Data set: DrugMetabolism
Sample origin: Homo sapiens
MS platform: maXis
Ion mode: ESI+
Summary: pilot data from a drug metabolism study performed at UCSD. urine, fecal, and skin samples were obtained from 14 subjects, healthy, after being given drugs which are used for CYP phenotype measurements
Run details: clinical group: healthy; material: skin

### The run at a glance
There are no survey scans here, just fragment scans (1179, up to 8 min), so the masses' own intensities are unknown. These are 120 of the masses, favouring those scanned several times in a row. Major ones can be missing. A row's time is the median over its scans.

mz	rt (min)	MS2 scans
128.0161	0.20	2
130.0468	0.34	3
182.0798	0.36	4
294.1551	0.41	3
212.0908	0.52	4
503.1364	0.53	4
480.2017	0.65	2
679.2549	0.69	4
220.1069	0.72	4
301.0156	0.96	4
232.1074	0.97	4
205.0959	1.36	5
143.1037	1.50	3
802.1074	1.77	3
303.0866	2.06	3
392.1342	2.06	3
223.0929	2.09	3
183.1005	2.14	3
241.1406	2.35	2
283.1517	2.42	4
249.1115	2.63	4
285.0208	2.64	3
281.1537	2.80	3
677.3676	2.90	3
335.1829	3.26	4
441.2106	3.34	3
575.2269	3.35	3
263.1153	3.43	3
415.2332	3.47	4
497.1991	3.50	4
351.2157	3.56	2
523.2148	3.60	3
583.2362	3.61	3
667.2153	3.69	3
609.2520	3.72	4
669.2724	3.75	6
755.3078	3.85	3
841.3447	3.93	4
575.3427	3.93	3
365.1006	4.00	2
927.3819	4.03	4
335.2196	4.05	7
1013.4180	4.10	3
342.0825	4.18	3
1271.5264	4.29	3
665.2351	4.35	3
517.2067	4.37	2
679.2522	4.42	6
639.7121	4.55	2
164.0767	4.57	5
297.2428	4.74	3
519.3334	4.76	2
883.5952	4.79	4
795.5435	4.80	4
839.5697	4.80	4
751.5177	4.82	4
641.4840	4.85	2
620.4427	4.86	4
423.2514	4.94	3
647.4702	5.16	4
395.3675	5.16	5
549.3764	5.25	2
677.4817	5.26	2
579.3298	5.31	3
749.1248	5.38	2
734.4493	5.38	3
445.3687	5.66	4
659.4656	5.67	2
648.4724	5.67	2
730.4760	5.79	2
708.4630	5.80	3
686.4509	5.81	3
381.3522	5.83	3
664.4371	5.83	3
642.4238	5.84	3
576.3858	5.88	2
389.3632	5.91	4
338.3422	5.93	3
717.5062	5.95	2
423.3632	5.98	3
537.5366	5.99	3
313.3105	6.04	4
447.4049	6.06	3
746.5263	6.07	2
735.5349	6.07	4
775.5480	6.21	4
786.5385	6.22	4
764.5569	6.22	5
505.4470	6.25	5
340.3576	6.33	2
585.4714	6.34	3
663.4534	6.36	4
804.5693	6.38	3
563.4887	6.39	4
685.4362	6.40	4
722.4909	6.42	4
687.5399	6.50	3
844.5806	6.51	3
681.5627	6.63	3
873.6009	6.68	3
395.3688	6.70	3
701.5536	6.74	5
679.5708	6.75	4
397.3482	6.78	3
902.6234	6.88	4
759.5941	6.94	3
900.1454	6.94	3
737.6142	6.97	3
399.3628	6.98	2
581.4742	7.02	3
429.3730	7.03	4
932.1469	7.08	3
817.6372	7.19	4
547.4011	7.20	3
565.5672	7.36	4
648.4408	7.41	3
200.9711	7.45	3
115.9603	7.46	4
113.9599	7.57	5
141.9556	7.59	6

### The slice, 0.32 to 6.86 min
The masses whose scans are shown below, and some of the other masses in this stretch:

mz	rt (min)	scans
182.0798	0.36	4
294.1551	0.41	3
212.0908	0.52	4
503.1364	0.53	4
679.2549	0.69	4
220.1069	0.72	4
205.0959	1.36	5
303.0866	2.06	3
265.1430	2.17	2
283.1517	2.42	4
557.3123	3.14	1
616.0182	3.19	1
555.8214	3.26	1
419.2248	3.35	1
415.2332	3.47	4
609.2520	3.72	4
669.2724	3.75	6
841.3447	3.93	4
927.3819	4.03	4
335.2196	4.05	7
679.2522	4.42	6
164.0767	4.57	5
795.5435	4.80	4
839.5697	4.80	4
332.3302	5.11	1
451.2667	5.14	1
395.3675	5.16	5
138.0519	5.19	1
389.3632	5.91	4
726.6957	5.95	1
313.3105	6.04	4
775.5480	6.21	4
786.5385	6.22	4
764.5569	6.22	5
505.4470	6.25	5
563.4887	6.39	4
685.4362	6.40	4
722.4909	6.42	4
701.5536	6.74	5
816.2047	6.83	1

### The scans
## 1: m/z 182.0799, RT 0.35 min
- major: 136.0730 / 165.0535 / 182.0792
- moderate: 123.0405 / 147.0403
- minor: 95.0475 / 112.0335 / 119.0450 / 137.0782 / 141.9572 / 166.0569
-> Putatively Tyrosine (C9H11NO3, [M+H]+): NC(Cc1ccc(O)cc1)C(=O)O Stereochemistry is not determined.
Peak formulas, by exact mass:
m/z 182.0792 precursor
m/z 165.0535 C9H9O3+

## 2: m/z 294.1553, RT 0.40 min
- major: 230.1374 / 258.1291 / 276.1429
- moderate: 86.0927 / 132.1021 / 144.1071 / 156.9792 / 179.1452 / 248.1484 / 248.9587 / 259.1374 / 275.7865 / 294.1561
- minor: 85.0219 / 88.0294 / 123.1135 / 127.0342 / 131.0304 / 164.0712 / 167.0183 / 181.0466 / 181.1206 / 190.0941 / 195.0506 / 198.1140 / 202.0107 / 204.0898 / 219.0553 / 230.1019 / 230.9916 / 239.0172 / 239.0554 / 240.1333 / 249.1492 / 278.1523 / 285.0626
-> Likely formula C12H23NO7 ([M+H]+, ion C12H24NO7+).
Peak formulas, by exact mass:
m/z 294.1561 precursor
m/z 276.1429 C12H22NO6+
m/z 248.1484 C11H22NO5+
m/z 230.1374 C11H20NO4+
m/z 230.1019 C10H16NO5+
m/z 195.0506 C6H11O7+
m/z 181.1206 C11H17O2+
m/z 167.0183 C4H7O7+
m/z 164.0712 C9H10NO2+
m/z 132.1021 C6H14NO2+

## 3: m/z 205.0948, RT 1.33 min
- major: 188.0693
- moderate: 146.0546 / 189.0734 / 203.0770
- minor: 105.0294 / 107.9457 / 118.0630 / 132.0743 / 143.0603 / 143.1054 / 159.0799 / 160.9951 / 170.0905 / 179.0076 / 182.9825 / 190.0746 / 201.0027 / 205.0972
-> Tryptophan, NC(Cc1c[nH]c2ccccc12)C(=O)O; C11H12N2O2, [M+H]+. No standard was run.
Structure candidates for C11H12N2O2 [M+H]+, most likely first:
Tryptophan, NC(Cc1c[nH]c2ccccc12)C(=O)O: 92%
none of these: 8%
Peak formulas, by exact mass:
m/z 205.0972 precursor
m/z 188.0693 C11H10NO2+
m/z 143.0603 C9H7N2+
m/z 118.0630 C8H8N+ (piece *c1c[nH]c2ccccc12)

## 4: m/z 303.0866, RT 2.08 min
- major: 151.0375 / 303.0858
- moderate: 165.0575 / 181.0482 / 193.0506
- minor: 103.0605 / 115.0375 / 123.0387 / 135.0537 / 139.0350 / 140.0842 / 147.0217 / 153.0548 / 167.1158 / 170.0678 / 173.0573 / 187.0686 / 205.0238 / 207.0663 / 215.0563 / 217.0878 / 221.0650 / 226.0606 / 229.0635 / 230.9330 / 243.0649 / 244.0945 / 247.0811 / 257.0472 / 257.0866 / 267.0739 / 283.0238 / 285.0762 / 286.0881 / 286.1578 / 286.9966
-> Ion formula C16H15O6+; adduct and structure open.
Peak formulas, by exact mass:
m/z 303.0858 precursor
m/z 285.0762 C16H13O5+
m/z 243.0649 C14H11O4+
m/z 215.0563 C9H11O6+
m/z 207.0663 C11H11O4+
m/z 193.0506 C10H9O4+
m/z 181.0482 C9H9O4+
m/z 173.0573 C11H9O2+
m/z 153.0548 C8H9O3+
m/z 151.0375 C8H7O3+
m/z 115.0375 C5H7O3+

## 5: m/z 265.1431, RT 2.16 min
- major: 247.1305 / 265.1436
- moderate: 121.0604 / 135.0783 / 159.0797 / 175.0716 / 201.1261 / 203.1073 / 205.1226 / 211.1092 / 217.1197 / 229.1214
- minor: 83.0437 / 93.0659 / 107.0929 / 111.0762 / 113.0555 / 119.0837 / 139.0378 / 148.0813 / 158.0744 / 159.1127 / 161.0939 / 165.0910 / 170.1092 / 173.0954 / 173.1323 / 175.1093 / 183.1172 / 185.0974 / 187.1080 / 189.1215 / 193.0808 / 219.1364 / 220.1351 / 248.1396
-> Ion formula C15H21O4+; adduct and structure open.
Peak formulas, by exact mass:
m/z 265.1436 precursor
m/z 247.1305 C15H19O3+
m/z 229.1214 C15H17O2+
m/z 219.1364 C14H19O2+
m/z 217.1197 C14H17O2+
m/z 211.1092 C15H15O+
m/z 205.1226 C13H17O2+
m/z 203.1073 C13H15O2+
m/z 201.1261 C14H17O+
m/z 183.1172 C14H15+
m/z 175.1093 C12H15O+
m/z 173.1323 C13H17+
m/z 173.0954 C12H13O+
m/z 165.0910 C10H13O2+
m/z 161.0939 C11H13O+
m/z 159.0797 C11H11O+
m/z 139.0378 C7H7O3+
m/z 135.0783 C9H11O+
m/z 119.0837 C9H11+

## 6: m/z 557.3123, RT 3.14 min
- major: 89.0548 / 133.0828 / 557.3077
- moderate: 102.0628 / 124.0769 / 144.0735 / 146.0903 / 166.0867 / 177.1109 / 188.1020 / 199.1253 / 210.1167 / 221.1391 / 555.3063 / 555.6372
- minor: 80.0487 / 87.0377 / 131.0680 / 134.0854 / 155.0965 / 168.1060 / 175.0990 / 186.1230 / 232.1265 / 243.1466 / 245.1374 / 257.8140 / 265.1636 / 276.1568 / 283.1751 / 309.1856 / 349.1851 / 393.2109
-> Fragments with one fitting formula: 146.0903 C5H12N3O2+, 124.0769 C7H10NO+.

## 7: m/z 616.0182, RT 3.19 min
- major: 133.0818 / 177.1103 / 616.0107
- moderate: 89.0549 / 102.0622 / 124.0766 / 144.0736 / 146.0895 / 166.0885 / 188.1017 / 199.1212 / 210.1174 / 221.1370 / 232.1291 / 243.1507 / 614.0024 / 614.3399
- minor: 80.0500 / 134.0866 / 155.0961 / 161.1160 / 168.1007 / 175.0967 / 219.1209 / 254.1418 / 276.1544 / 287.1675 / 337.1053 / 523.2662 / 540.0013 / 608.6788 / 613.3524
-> Fragments with one fitting formula: 124.0766 C7H10NO+, 80.0500 C5H6N+.

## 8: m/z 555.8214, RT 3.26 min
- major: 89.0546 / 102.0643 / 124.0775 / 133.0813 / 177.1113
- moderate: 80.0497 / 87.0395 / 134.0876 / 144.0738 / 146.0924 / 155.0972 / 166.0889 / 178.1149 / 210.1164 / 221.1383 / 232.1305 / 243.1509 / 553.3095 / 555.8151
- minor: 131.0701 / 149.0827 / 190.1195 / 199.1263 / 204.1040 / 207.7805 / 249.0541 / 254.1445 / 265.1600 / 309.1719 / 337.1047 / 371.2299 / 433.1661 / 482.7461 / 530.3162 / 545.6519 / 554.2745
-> Fragments with one fitting formula: 102.0643 C3H8N3O+, 80.0497 C5H6N+.

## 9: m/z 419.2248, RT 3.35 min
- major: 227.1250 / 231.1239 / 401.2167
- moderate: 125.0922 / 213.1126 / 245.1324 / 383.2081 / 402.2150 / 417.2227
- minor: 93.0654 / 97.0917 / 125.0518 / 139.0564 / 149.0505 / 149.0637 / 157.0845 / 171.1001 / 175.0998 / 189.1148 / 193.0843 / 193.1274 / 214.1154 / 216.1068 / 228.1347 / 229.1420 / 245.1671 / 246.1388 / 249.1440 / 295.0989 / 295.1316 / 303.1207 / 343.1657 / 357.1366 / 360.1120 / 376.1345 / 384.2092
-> Tentative composition C20H35O9+.
Peak formulas, by exact mass:
m/z 401.2167 C20H33O8+
m/z 383.2081 C20H31O7+
m/z 303.1207 C17H19O5+
m/z 295.0989 C11H19O9+
m/z 231.1239 C11H19O5+
m/z 229.1420 C12H21O4+
m/z 227.1250 C12H19O4+
m/z 213.1126 C11H17O4+
m/z 193.0843 C11H13O3+
m/z 171.1001 C9H15O3+
m/z 157.0845 C8H13O3+

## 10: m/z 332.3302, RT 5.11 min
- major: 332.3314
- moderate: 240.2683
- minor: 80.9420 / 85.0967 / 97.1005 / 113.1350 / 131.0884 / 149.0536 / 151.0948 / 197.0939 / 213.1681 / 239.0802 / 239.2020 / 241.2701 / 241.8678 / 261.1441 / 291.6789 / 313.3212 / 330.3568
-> Tentatively Benzyl-dimethyl-tetradecylammonium, CCCCCCCCCCCCCC[N+](C)(C)Cc1ccccc1 or a related isomer (C23H42N, [M]+).

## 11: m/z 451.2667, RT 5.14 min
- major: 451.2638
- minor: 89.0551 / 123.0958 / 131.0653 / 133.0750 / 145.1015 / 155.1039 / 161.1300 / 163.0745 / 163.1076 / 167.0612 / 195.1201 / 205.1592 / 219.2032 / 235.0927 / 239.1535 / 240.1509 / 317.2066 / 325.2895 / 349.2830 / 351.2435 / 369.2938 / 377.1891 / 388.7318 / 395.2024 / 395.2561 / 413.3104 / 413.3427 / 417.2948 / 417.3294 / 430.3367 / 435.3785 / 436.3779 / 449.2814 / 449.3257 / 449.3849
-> Tentative composition C23H40NaO7+. Another ion of the same compound would help confirm this.

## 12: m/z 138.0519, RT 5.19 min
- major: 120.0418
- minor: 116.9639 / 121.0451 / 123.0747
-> Tentative composition C5H9NNaO2+.
Peak formulas, by exact mass:
m/z 120.0418 C5H7NNaO+

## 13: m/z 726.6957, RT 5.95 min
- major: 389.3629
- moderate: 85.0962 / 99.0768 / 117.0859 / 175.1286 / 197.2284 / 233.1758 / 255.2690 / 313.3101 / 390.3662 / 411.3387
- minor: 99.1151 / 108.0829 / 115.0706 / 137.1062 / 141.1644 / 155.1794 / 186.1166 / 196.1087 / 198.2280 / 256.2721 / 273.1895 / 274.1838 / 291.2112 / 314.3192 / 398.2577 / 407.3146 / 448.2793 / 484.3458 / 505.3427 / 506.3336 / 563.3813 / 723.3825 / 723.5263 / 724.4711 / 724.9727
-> Tentative composition C45H92NO5+.
Peak formulas, by exact mass:
m/z 389.3629 C23H49O4+
m/z 313.3101 C20H41O2+
m/z 255.2690 C17H35O+
m/z 155.1794 C11H23+
m/z 141.1644 C10H21+
m/z 99.1151 C7H15+

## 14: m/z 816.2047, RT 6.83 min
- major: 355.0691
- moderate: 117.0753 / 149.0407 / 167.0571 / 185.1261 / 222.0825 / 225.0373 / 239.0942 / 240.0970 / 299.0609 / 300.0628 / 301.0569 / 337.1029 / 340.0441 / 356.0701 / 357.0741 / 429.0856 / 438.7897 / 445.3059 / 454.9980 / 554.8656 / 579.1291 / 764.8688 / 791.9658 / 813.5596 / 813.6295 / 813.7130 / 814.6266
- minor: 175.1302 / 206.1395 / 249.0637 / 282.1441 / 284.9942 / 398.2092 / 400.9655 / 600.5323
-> Reads as siloxane background ion. A better scan would help confirm this.

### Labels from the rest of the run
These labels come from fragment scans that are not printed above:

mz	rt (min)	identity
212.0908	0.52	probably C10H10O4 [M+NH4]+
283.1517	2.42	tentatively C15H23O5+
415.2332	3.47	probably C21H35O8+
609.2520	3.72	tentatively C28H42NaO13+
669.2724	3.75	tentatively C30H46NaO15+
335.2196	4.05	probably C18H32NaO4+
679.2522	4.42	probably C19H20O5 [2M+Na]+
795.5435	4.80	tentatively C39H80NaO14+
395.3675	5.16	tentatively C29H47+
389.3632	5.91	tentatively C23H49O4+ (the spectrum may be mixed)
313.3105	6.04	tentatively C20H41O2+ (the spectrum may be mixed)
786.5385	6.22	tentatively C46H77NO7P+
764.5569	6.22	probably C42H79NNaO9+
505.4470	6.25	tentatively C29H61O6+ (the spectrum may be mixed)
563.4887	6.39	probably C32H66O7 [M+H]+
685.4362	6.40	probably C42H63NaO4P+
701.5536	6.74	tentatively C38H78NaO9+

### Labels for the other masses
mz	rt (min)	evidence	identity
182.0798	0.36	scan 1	putatively Tyrosine, C9H11NO3 [M+H]+
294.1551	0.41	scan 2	probably C12H23NO7 [M+H]+
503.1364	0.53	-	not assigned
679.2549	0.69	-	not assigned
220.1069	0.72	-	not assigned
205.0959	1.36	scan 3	Tryptophan, C11H12N2O2 [M+H]+
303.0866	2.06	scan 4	C16H15O6+
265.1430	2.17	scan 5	C15H21O4+
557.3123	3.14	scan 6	not assigned
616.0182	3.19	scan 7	not assigned
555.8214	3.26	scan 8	not assigned
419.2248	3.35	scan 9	tentatively C20H35O9+
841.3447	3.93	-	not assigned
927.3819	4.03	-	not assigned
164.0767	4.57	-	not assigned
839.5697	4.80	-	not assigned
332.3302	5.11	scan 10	tentatively Benzyl-dimethyl-tetradecylammonium or an isomer, C23H42N [M]+, usually a lab contaminant
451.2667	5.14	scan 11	tentatively C23H40NaO7+
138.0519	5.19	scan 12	tentatively C5H9NNaO2+
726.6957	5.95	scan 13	tentatively C45H92NO5+
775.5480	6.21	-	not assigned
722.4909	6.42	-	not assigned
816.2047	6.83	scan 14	probably a siloxane background ion